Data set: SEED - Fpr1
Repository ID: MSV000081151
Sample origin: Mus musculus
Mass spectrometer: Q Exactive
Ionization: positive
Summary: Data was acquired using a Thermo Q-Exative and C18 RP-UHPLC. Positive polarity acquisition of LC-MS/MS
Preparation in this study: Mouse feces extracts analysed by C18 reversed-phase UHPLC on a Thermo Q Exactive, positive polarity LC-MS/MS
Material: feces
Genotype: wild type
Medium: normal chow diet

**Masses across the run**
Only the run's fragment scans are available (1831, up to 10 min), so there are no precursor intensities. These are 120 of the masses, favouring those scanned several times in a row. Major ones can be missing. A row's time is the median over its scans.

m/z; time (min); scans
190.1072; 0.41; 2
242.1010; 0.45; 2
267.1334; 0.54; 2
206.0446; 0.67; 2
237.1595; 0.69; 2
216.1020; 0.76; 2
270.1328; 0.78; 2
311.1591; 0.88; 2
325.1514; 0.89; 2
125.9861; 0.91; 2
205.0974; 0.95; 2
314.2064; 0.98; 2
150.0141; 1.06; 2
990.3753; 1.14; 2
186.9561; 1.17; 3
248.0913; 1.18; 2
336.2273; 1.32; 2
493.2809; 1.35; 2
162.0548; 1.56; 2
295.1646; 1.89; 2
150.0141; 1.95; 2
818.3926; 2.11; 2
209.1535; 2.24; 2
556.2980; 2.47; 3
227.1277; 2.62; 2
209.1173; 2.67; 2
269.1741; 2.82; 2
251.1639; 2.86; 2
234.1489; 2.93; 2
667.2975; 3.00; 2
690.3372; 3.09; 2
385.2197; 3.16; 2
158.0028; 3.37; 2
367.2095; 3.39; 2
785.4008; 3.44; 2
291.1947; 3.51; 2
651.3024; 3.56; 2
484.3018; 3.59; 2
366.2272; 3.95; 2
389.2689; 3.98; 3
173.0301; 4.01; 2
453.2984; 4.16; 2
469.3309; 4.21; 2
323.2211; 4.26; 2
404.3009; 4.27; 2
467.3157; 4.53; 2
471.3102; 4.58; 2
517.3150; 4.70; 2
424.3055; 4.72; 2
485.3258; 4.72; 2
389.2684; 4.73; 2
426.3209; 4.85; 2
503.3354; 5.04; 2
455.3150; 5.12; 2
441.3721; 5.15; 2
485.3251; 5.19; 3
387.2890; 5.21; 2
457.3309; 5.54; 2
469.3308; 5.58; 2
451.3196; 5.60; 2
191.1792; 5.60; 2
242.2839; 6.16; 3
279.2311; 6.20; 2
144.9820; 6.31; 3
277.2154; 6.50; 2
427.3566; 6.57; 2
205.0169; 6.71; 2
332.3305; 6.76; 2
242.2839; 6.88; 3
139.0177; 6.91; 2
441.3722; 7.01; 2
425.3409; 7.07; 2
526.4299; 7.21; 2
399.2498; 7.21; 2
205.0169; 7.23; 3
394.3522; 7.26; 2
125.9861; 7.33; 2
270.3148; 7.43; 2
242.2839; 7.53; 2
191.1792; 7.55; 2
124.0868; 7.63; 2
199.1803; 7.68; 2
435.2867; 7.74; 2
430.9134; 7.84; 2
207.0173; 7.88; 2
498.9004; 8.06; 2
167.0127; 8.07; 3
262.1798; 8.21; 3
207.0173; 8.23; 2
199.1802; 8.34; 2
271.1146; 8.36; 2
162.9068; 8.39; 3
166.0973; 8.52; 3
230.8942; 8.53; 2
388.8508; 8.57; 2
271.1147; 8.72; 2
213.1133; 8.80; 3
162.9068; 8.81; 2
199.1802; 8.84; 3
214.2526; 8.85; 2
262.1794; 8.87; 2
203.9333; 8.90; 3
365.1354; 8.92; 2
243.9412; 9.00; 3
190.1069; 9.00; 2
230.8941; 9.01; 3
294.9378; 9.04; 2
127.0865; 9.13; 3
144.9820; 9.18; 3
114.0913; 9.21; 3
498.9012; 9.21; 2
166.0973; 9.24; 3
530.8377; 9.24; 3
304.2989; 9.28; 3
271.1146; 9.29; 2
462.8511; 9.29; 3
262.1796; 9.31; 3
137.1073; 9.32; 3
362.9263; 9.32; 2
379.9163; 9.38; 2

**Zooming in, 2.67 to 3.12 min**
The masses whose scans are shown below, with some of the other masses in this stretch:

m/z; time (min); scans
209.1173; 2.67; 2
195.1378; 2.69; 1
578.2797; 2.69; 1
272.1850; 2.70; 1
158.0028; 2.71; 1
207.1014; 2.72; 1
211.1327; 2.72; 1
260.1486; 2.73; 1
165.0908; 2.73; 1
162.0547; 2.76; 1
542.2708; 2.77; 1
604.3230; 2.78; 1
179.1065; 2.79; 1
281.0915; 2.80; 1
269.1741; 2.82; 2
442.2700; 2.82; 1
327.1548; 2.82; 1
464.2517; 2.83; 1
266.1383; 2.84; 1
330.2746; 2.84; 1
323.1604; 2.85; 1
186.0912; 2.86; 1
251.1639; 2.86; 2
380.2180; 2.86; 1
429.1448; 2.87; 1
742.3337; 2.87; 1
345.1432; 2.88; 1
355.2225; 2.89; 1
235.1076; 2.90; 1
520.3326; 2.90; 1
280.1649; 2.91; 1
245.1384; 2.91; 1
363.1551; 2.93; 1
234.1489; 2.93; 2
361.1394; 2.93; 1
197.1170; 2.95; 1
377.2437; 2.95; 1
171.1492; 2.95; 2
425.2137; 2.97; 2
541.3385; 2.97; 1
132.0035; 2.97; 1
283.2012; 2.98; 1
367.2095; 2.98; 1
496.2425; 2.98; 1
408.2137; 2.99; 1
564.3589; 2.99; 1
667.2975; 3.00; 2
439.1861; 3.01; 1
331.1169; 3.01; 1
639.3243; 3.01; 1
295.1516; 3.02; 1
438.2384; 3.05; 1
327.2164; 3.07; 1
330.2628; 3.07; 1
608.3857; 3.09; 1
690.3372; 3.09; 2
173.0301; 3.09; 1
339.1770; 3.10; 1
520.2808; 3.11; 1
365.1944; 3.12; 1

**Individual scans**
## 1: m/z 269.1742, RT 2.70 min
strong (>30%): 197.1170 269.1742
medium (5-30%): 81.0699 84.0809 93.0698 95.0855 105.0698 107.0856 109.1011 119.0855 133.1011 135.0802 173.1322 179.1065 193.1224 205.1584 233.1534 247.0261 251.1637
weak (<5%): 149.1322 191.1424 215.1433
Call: Formula only (level 4): ion C15H25O4+; adduct uncertain.
Peak assignments: m/z 269.1742 precursor | m/z 251.1637 C15H23O3+ | m/z 233.1534 C15H21O2+ | m/z 215.1433 C15H19O+ | m/z 205.1584 C14H21O+ | m/z 197.1170 C11H17O3+ | m/z 193.1224 C12H17O2+ | m/z 191.1424 C13H19O+ | m/z 179.1065 C11H15O2+ | m/z 173.1322 C13H17+ | m/z 149.1322 C11H17+ | m/z 135.0802 C9H11O+ | m/z 133.1011 C10H13+ | m/z 119.0855 C9H11+ | m/z 109.1011 C8H13+ | m/z 107.0856 C8H11+ | m/z 105.0698 C8H9+ | m/z 95.0855 C7H11+ | m/z 93.0698 C7H9+ | m/z 81.0699 C6H9+

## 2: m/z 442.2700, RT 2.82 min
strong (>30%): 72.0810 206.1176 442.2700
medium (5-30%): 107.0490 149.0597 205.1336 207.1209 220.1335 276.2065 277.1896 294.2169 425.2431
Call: Likely formula C25H35N3O4 ([M+H]+, ion C25H36N3O4+). Likely class: Phenols.
Candidates for C25H35N3O4 [M+H]+, with the chance of each: NCCCCN(CCCNC(=O)CCc1ccc(O)cc1)C(=O)CCc1ccc(O)cc1 (in silico): 0.17 | O=C(CCc1ccc(O)cc1)NCCCCNCCCNC(=O)CCc1ccc(O)cc1 (in silico): 0.03 | something else: 0.80
Peak assignments: m/z 442.2700 precursor | m/z 425.2431 C25H33N2O4+ | m/z 294.2169 C16H28N3O2+ | m/z 276.2065 C16H26N3O+ | m/z 220.1335 C13H18NO2+ | m/z 206.1176 C12H16NO2+ | m/z 205.1336 C12H17N2O+ | m/z 149.0597 C9H9O2+ | m/z 107.0490 C7H7O+ | m/z 72.0810 C4H10N+

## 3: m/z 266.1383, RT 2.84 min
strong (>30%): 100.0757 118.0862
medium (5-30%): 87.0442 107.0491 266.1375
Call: Ion formula C14H20NO4+; adduct and structure open.
Peak assignments: m/z 266.1375 precursor | m/z 118.0862 C5H12NO2+ | m/z 107.0491 C7H7O+ | m/z 100.0757 C5H10NO+ | m/z 87.0442 C4H7O2+

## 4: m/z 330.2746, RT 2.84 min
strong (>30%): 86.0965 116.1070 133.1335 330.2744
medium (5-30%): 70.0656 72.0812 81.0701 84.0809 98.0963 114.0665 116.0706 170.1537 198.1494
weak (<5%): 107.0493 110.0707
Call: Likely formula C17H35N3O3 ([M+H]+, ion C17H36N3O3+). Likely class: Carboxylic acids and derivatives.
Peak assignments: m/z 330.2744 precursor | m/z 198.1494 C11H20NO2+ | m/z 170.1537 C10H20NO+ | m/z 133.1335 C6H17N2O+ | m/z 116.1070 C6H14NO+ | m/z 116.0706 C5H10NO2+ | m/z 114.0665 C4H8N3O+ | m/z 110.0707 C5H8N3+ | m/z 107.0493 C7H7O+ | m/z 98.0963 C6H12N+ | m/z 86.0965 C5H12N+ | m/z 84.0809 C5H10N+ | m/z 81.0701 C6H9+ | m/z 72.0812 C4H10N+ | m/z 70.0656 C4H8N+

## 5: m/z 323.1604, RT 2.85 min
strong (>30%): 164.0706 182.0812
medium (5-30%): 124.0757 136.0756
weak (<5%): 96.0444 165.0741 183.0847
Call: Tentative composition C16H23N2O5+.
Peak assignments: m/z 182.0812 C9H12NO3+ | m/z 164.0706 C9H10NO2+ | m/z 136.0756 C8H10NO+ | m/z 124.0757 C7H10NO+ | m/z 96.0444 C5H6NO+

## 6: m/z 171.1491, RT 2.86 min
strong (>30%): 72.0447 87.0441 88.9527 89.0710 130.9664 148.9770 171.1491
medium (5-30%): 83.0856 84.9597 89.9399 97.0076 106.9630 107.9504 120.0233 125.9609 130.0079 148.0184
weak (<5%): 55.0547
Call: Likely formula C9H18N2O ([M+H]+, ion C9H19N2O+). Some main peaks are unassigned, so the spectrum may be mixed.

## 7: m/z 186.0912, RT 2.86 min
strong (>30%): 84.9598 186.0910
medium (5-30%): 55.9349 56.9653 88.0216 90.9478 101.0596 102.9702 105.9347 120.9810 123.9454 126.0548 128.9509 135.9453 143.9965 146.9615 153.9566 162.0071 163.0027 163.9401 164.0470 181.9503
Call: Ion formula C12H12NO+; adduct and structure open. Possibly formed in the source. Some main peaks are unassigned, so the spectrum may be mixed.

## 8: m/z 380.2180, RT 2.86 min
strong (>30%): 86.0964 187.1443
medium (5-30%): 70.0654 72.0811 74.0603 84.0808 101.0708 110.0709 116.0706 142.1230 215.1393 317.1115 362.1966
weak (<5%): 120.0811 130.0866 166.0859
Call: [M+H]+ of C19H29N3O5; a weak lead is Thr-Ile-Phe, CCC(C)C(NC(=O)C(N)C(C)O)C(=O)NC(Cc1ccccc1)C(=O)O or something close to it. Likely class: Polypeptides.
Candidates for C19H29N3O5 [M+H]+, with the chance of each: Thr-Ile-Phe, CCC(C)C(NC(=O)C(N)C(C)O)C(=O)NC(Cc1ccccc1)C(=O)O: 0.44 | Thr-Leu-Phe, CC(C)CC(NC(=O)C(N)C(C)O)C(=O)NC(Cc1ccccc1)C(=O)O: 0.07 | something else: 0.49
Peak assignments: m/z 215.1393 C10H19N2O3+ | m/z 187.1443 C9H19N2O2+ | m/z 166.0859 C9H12NO2+ | m/z 142.1230 C8H16NO+ | m/z 130.0866 C6H12NO2+ | m/z 120.0811 C8H10N+ | m/z 116.0706 C5H10NO2+ | m/z 110.0709 C5H8N3+ | m/z 101.0708 C4H9N2O+ | m/z 86.0964 C5H12N+ | m/z 84.0808 C5H10N+ | m/z 74.0603 C3H8NO+ | m/z 72.0811 C4H10N+ | m/z 70.0654 C4H8N+

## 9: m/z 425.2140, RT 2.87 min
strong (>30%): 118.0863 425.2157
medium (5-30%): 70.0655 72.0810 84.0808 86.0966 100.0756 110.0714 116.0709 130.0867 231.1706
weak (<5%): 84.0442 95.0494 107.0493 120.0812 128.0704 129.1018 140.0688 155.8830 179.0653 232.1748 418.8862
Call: Tentative composition C18H29N6O6+. This spectrum alone may not be enough to confirm it.
Candidates for C18H28N6O6 [M+H]+, with the chance of each: Ser-Arg-Tyr, NC(N)=NCCCC(NC(=O)C(N)CO)C(=O)NC(Cc1ccc(O)cc1)C(=O)O: 0.16 | something else: 0.84
Peak assignments: m/z 425.2157 precursor | m/z 231.1706 C11H23N2O3+ | m/z 179.0653 C5H11N2O5+ | m/z 130.0867 C6H12NO2+ | m/z 129.1018 C6H13N2O+ | m/z 128.0704 C6H10NO2+ | m/z 120.0812 C8H10N+ | m/z 118.0863 C5H12NO2+ | m/z 116.0709 C5H10NO2+ | m/z 110.0714 C5H8N3+ | m/z 107.0493 C7H7O+ | m/z 100.0756 C5H10NO+ | m/z 95.0494 C6H7O+ | m/z 86.0966 C5H12N+ | m/z 84.0808 C5H10N+ | m/z 84.0442 C4H6NO+ | m/z 72.0810 C4H10N+ | m/z 70.0655 C4H8N+

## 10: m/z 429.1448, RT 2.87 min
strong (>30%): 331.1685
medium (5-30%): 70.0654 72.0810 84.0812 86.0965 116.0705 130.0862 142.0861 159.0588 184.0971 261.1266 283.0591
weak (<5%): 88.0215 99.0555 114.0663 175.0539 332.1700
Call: Likely formula C15H29N2O8PS ([M+H]+, ion C15H30N2O8PS+). Likely class: Carboxylic acids and derivatives.
Candidates for C15H29N2O8PS [M+H]+, with the chance of each: butanoyl-4'-phosphopantetheine, CCCC(=O)SCCNC(=O)CCNC(=O)C(O)C(C)(C)COP(=O)(O)O: 0.48 | something else: 0.52
Peak assignments: m/z 331.1685 C15H27N2O4S+ | m/z 261.1266 C11H21N2O3S+ | m/z 184.0971 C9H14NO3+ | m/z 159.0588 C6H11N2OS+ | m/z 142.0861 C7H12NO2+ | m/z 130.0862 C6H12NO2+ | m/z 116.0705 C5H10NO2+ | m/z 99.0555 C4H7N2O+ | m/z 88.0215 C3H6NS+ | m/z 86.0965 C5H12N+ | m/z 84.0812 C5H10N+ | m/z 72.0810 C4H10N+ | m/z 70.0654 C4H8N+

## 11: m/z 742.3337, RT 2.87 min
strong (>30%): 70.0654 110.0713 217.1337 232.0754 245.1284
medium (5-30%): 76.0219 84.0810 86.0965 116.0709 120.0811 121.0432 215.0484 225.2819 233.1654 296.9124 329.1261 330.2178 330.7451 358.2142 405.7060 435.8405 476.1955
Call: Low-mass fragments fit 120.0811 C8H10N+, 116.0709 C5H10NO2+, 110.0713 C5H8N3+, 86.0965 C5H12N+, 84.0810 C5H10N+, 70.0654 C4H8N+. Commonly read as 110.0713 (histidine immonium), 86.0965 (leucine or isoleucine immonium), 70.0654 (proline immonium), though other structures fit.

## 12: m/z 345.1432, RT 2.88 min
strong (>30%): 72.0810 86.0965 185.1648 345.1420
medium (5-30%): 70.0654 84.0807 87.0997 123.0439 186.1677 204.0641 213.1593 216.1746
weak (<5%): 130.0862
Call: Tentative composition C18H21N2O5+. This ion alone may not settle the call.
Peak assignments: m/z 345.1420 precursor | m/z 130.0862 C6H12NO2+ | m/z 123.0439 C7H7O2+ | m/z 86.0965 C5H12N+ | m/z 84.0807 C5H10N+ | m/z 72.0810 C4H10N+ | m/z 70.0654 C4H8N+

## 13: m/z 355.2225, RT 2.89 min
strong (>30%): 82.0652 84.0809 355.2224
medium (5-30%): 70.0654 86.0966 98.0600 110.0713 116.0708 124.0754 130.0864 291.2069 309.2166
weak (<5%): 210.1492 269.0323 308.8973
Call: Likely formula C18H30N2O5 ([M+H]+, ion C18H31N2O5+). A better scan would help confirm this.
Peak assignments: m/z 355.2224 precursor | m/z 309.2166 C17H29N2O3+ | m/z 291.2069 C17H27N2O2+ | m/z 210.1492 C12H20NO2+ | m/z 130.0864 C6H12NO2+ | m/z 124.0754 C7H10NO+ | m/z 116.0708 C5H10NO2+ | m/z 98.0600 C5H8NO+ | m/z 86.0966 C5H12N+ | m/z 84.0809 C5H10N+ | m/z 82.0652 C5H8N+ | m/z 70.0654 C4H8N+

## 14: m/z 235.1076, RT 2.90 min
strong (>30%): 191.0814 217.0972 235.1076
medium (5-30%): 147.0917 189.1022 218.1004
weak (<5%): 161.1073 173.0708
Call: Ion formula C12H15N2O3+; adduct and structure open.
Peak assignments: m/z 235.1076 precursor | m/z 217.0972 C12H13N2O2+ | m/z 191.0814 C10H11N2O2+ | m/z 189.1022 C11H13N2O+ | m/z 173.0708 C10H9N2O+ | m/z 161.1073 C10H13N2+ | m/z 147.0917 C9H11N2+

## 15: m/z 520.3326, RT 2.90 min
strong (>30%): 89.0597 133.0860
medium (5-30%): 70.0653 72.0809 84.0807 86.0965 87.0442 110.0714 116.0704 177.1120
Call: Ion formula C22H50NO12+; adduct and structure open. Likely class: Organooxygen compounds.
Peak assignments: m/z 177.1120 C8H17O4+ | m/z 133.0860 C6H13O3+ | m/z 89.0597 C4H9O2+ | m/z 87.0442 C4H7O2+

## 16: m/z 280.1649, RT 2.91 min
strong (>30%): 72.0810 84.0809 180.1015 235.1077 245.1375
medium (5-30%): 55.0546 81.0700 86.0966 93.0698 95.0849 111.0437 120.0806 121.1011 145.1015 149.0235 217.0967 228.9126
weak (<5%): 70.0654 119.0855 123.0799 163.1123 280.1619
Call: Neutral losses: C2H7N to 235.1077. Low-mass fragments fit 145.1015 C11H13+, 121.1011 C9H13+, 120.0806 C8H10N+, 95.0849 C7H11+, 93.0698 C7H9+, 86.0966 C5H12N+, 84.0809 C5H10N+, 81.0700 C6H9+, 72.0810 C4H10N+, 55.0546 C4H7+. Commonly read as 120.0806 (phenylalanine immonium), 84.0809 (lysine or pipecolate immonium), though other structures fit.

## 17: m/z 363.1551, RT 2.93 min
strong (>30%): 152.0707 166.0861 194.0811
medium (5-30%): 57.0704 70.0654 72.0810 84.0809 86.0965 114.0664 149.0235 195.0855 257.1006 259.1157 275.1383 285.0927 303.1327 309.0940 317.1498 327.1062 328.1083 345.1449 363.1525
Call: Tentative composition C18H23N2O6+.
Peak assignments: m/z 363.1525 precursor | m/z 345.1449 C18H21N2O5+ | m/z 317.1498 C17H21N2O4+ | m/z 303.1327 C16H19N2O4+ | m/z 275.1383 C15H19N2O3+ | m/z 194.0811 C10H12NO3+ | m/z 166.0861 C9H12NO2+ | m/z 152.0707 C8H10NO2+ | m/z 149.0235 C8H5O3+ | m/z 86.0965 C5H12N+ | m/z 84.0809 C5H10N+ | m/z 72.0810 C4H10N+ | m/z 70.0654 C4H8N+ | m/z 57.0704 C4H9+

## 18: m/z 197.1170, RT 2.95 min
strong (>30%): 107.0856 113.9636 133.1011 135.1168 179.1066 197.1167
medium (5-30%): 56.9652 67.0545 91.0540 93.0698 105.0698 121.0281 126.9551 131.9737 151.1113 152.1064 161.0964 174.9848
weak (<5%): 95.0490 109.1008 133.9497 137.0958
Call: [M+H]+ of C11H16O3. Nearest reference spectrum Loliolide, CC1(C)CC(O)CC2(C)OC(=O)C=C12; the fit is partial, so an isomer is as likely. Compound class: Organoheterocyclic compounds / Benzofurans.
Peak assignments: m/z 197.1167 precursor | m/z 179.1066 C11H15O2+ | m/z 161.0964 C11H13O+ | m/z 151.1113 C10H15O+ | m/z 137.0958 C9H13O+ | m/z 135.1168 C10H15+ | m/z 133.1011 C10H13+ | m/z 109.1008 C8H13+ | m/z 107.0856 C8H11+ | m/z 105.0698 C8H9+ | m/z 95.0490 C6H7O+ | m/z 93.0698 C7H9+ | m/z 91.0540 C7H7+

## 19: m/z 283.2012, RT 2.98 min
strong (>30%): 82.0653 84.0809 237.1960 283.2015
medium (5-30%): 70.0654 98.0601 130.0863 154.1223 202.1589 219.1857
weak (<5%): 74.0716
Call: Ion formula C15H27N2O3+; adduct and structure open. Likely class: Carboxylic acids and derivatives.
Peak assignments: m/z 283.2015 precursor | m/z 237.1960 C14H25N2O+ | m/z 219.1857 C14H23N2+ | m/z 202.1589 C14H20N+ | m/z 154.1223 C9H16NO+ | m/z 130.0863 C6H12NO2+ | m/z 98.0601 C5H8NO+ | m/z 84.0809 C5H10N+ | m/z 82.0653 C5H8N+ | m/z 70.0654 C4H8N+

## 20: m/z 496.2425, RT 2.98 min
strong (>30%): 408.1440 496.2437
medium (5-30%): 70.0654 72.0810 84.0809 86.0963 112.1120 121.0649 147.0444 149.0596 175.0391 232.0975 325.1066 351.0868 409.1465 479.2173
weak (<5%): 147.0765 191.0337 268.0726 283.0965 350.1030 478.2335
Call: Likely formula C27H33N3O6 ([M+H]+, ion C27H34N3O6+).
Candidates for C27H33N3O6 [M+H]+, with the chance of each: COc1ccc2cc1Oc1cc(cc(OC)c1O)C=CC(=O)NCCCCNCCCNC(=O)C=C2: 0.07 | COc1cc2ccc1Oc1cc(cc(OC)c1O)C=CC(=O)NCCCCNCCCNC(=O)C=C2 (in silico): 0.05 | COc1c2ccc(c1OC)Oc1cc(ccc1O)C=CC(=O)NCCCNCCCCNC(=O)C=C2: 0.04 | something else: 0.84
Peak assignments: m/z 496.2437 precursor | m/z 479.2173 C27H31N2O6+ | m/z 478.2335 C27H32N3O5+ | m/z 408.1440 C23H22NO6+ | m/z 351.0868 C20H15O6+ | m/z 350.1030 C20H16NO5+ | m/z 325.1066 C19H17O5+ | m/z 283.0965 C17H15O4+ | m/z 268.0726 C14H10N3O3+ | m/z 232.0975 C13H14NO3+ | m/z 191.0337 C10H7O4+ | m/z 175.0391 C10H7O3+ | m/z 149.0596 C9H9O2+ | m/z 147.0765 C5H11N2O3+ | m/z 147.0444 C9H7O2+ | m/z 121.0649 C8H9O+ | m/z 112.1120 C7H14N+ | m/z 86.0963 C5H12N+ | m/z 84.0809 C5H10N+ | m/z 72.0810 C4H10N+ | m/z 70.0654 C4H8N+

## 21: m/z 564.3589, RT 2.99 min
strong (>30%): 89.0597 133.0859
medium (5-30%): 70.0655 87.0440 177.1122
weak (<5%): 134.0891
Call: Ion formula C24H54NO13+; adduct and structure open. Likely class: Organooxygen compounds.
Peak assignments: m/z 177.1122 C8H17O4+ | m/z 133.0859 C6H13O3+ | m/z 89.0597 C4H9O2+ | m/z 87.0440 C4H7O2+

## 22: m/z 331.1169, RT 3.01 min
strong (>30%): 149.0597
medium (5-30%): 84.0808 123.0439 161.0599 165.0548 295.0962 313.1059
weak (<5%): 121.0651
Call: Likely formula C18H18O6 ([M+H]+, ion C18H19O6+). Likely class: Furanoid lignans.
Candidates for C18H18O6 [M+H]+, with the chance of each: 3,4-bis[(3,4-dihydroxyphenyl)methyl]oxolan-2-one, O=C1OCC(Cc2ccc(O)c(O)c2)C1Cc1ccc(O)c(O)c1: 0.13 | O=C1OCC(Cc2cc(O)cc(O)c2)C1Cc1cc(O)cc(O)c1 (in silico): 0.06 | something else: 0.81
Peak assignments: m/z 313.1059 C18H17O5+ | m/z 295.0962 C18H15O4+ | m/z 165.0548 C9H9O3+ | m/z 161.0599 C10H9O2+ | m/z 149.0597 C9H9O2+ | m/z 123.0439 C7H7O2+ | m/z 121.0651 C8H9O+

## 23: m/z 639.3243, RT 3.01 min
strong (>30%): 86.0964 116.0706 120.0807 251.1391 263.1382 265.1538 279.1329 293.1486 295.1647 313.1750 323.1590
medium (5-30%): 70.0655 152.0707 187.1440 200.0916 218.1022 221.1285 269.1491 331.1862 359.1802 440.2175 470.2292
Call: Likely formula C30H46N4O11 ([M+H]+, ion C30H47N4O11+). Likely class: Carboxylic acids and derivatives.
Candidates for C30H46N4O11 [M+H]+, with the chance of each: CC(C)CC(NC(=O)C(NCC(=O)C(O)C(O)C(O)CO)C(C)O)C(=O)NC(Cc1ccccc1)C(=O)N1CCCC1C(=O)O (in silico): 0.18 | something else: 0.82
Peak assignments: m/z 470.2292 C27H34O7+• | m/z 440.2175 C26H32O6+• | m/z 359.1802 C16H27N2O7+ | m/z 331.1862 C15H27N2O6+ | m/z 323.1590 C16H23N2O5+ | m/z 313.1750 C15H25N2O5+ | m/z 295.1647 C15H23N2O4+ | m/z 293.1486 C15H21N2O4+ | m/z 279.1329 C14H19N2O4+ | m/z 269.1491 C13H21N2O4+ | m/z 265.1538 C14H21N2O3+ | m/z 263.1382 C14H19N2O3+ | m/z 251.1391 C13H19N2O3+ | m/z 221.1285 C12H17N2O2+ | m/z 218.1022 C9H16NO5+ | m/z 200.0916 C9H14NO4+ | m/z 187.1440 C9H19N2O2+ | m/z 152.0707 C8H10NO2+ | m/z 120.0807 C8H10N+ | m/z 116.0706 C5H10NO2+ | m/z 86.0964 C5H12N+ | m/z 70.0655 C4H8N+

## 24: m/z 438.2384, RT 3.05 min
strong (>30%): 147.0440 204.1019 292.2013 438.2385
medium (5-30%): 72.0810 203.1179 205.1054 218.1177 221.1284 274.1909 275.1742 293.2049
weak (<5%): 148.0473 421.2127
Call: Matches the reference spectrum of Dicoumaroyl Spermidine. Formula C25H31N3O4, ion [M+H]+, structure O=C(C=Cc1ccc(O)cc1)NCCCCNCCCNC(=O)C=Cc1ccc(O)cc1. Compound class: Benzenoids / Benzene and substituted derivatives.
Peak assignments: m/z 438.2385 precursor | m/z 421.2127 C25H29N2O4+ | m/z 292.2013 C16H26N3O2+ | m/z 275.1742 C16H23N2O2+ | m/z 274.1909 C16H24N3O+ | m/z 221.1284 C12H17N2O2+ (piece *NCCCNC(=O)C=Cc1ccc(O)cc1) | m/z 204.1019 C12H14NO2+ (piece *CCCNC(=O)C=Cc1ccc(O)cc1) | m/z 203.1179 C12H15N2O+ | m/z 147.0440 C9H7O2+ coumaroyl acylium | m/z 72.0810 C4H10N+

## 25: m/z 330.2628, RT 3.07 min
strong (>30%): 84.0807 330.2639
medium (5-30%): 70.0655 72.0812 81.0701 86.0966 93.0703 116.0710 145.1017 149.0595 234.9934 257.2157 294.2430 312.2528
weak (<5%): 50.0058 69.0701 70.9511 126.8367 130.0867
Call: Tentative composition C18H36NO4+.
Candidates for C18H35NO4 [M+H]+, with the chance of each: CC1NC(CCCCCCCCCC(O)CC(=O)O)CCC1O: 0.13 | something else: 0.87
Peak assignments: m/z 330.2639 precursor | m/z 312.2528 C18H34NO3+ | m/z 294.2430 C18H32NO2+ | m/z 149.0595 C9H9O2+ | m/z 145.1017 C11H13+ | m/z 130.0867 C6H12NO2+ | m/z 116.0710 C5H10NO2+ | m/z 93.0703 C7H9+ | m/z 86.0966 C5H12N+ | m/z 84.0807 C5H10N+ | m/z 81.0701 C6H9+ | m/z 72.0812 C4H10N+ | m/z 70.0655 C4H8N+ | m/z 69.0701 C5H9+

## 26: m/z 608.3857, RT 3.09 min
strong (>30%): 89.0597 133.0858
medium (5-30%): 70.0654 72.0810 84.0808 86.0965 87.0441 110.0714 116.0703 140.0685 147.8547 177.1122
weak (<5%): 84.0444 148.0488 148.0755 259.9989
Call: Likely HO-PEG13-OH, OCCOCCOCCOCCOCCOCCOCCOCCOCCOCCOCCOCCOCCO (C26H54O14, [M+NH4]+). Likely class: Organooxygen compounds.
Candidates for C26H54O14 [M+NH4]+, with the chance of each: HO-PEG13-OH, OCCOCCOCCOCCOCCOCCOCCOCCOCCOCCOCCOCCOCCO: 0.83 | something else: 0.17
Peak assignments: m/z 177.1122 C8H17O4+ (piece *CCOCCOCCOCCO) | m/z 133.0858 C6H13O3+ (piece *CCOCCOCCO) | m/z 89.0597 C4H9O2+ (piece *CCOCCO) | m/z 87.0441 C4H7O2+

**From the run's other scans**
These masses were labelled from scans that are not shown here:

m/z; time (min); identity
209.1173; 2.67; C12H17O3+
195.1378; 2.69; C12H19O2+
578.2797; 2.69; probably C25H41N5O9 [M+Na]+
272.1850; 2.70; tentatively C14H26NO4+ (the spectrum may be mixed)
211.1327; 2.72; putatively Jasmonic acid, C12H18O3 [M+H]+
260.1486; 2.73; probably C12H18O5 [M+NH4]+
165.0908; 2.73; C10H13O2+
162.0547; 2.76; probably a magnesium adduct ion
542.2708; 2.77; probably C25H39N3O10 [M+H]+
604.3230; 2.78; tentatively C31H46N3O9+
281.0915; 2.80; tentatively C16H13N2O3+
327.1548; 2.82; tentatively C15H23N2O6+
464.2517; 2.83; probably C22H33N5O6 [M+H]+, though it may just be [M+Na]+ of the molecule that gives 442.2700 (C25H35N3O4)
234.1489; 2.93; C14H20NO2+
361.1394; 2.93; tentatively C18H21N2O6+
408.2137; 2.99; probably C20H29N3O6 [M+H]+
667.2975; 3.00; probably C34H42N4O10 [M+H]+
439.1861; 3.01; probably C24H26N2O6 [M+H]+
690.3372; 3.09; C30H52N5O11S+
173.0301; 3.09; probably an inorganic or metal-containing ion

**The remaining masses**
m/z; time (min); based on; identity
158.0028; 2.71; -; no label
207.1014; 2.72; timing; probably [M+H-2H2O]+ of the molecule that gives 260.1486 (C12H18O5)
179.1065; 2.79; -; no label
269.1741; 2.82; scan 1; C15H25O4+
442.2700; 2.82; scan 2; probably C25H35N3O4 [M+H]+
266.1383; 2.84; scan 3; C14H20NO4+
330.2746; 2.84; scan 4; probably C17H35N3O3 [M+H]+
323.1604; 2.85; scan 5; tentatively C16H23N2O5+
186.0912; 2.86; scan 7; probably C12H12NO+ (the spectrum may be mixed)
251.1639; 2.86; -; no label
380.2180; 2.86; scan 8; tentatively Thr-Ile-Phe or an isomer, C19H29N3O5 [M+H]+
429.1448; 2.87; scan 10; probably C15H29N2O8PS [M+H]+
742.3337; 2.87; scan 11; no label
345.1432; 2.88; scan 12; tentatively C18H21N2O5+
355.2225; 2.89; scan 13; probably C18H30N2O5 [M+H]+
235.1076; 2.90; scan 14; C12H15N2O3+
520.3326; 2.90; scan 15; C22H50NO12+
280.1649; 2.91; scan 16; no label
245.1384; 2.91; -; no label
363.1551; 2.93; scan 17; tentatively C18H23N2O6+
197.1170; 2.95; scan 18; tentatively Loliolide or an isomer, C11H16O3 [M+H]+
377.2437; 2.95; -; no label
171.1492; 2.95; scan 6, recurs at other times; probably C9H18N2O [M+H]+ (the spectrum may be mixed) (perhaps background, or a peak's tail)
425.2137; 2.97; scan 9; tentatively C18H29N6O6+
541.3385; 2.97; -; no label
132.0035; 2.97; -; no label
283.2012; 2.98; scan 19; C15H27N2O3+
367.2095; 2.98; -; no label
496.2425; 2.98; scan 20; probably C27H33N3O6 [M+H]+
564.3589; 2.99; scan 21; C24H54NO13+
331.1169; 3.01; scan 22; probably C18H18O6 [M+H]+
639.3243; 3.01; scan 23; probably C30H46N4O11 [M+H]+
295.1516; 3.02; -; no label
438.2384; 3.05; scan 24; putatively Dicoumaroyl Spermidine, C25H31N3O4 [M+H]+
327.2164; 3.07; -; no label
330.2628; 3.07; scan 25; tentatively C18H36NO4+
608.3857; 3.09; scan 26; likely HO-PEG13-OH, C26H54O14 [M+NH4]+, usually a lab contaminant
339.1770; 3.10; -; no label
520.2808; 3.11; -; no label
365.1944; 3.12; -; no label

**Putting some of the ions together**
- At 2.73 min, 2 masses probably come from one molecule, C12H18O5: 260.1486 [M+NH4]+ and 207.1014 [M+H-2H2O]+.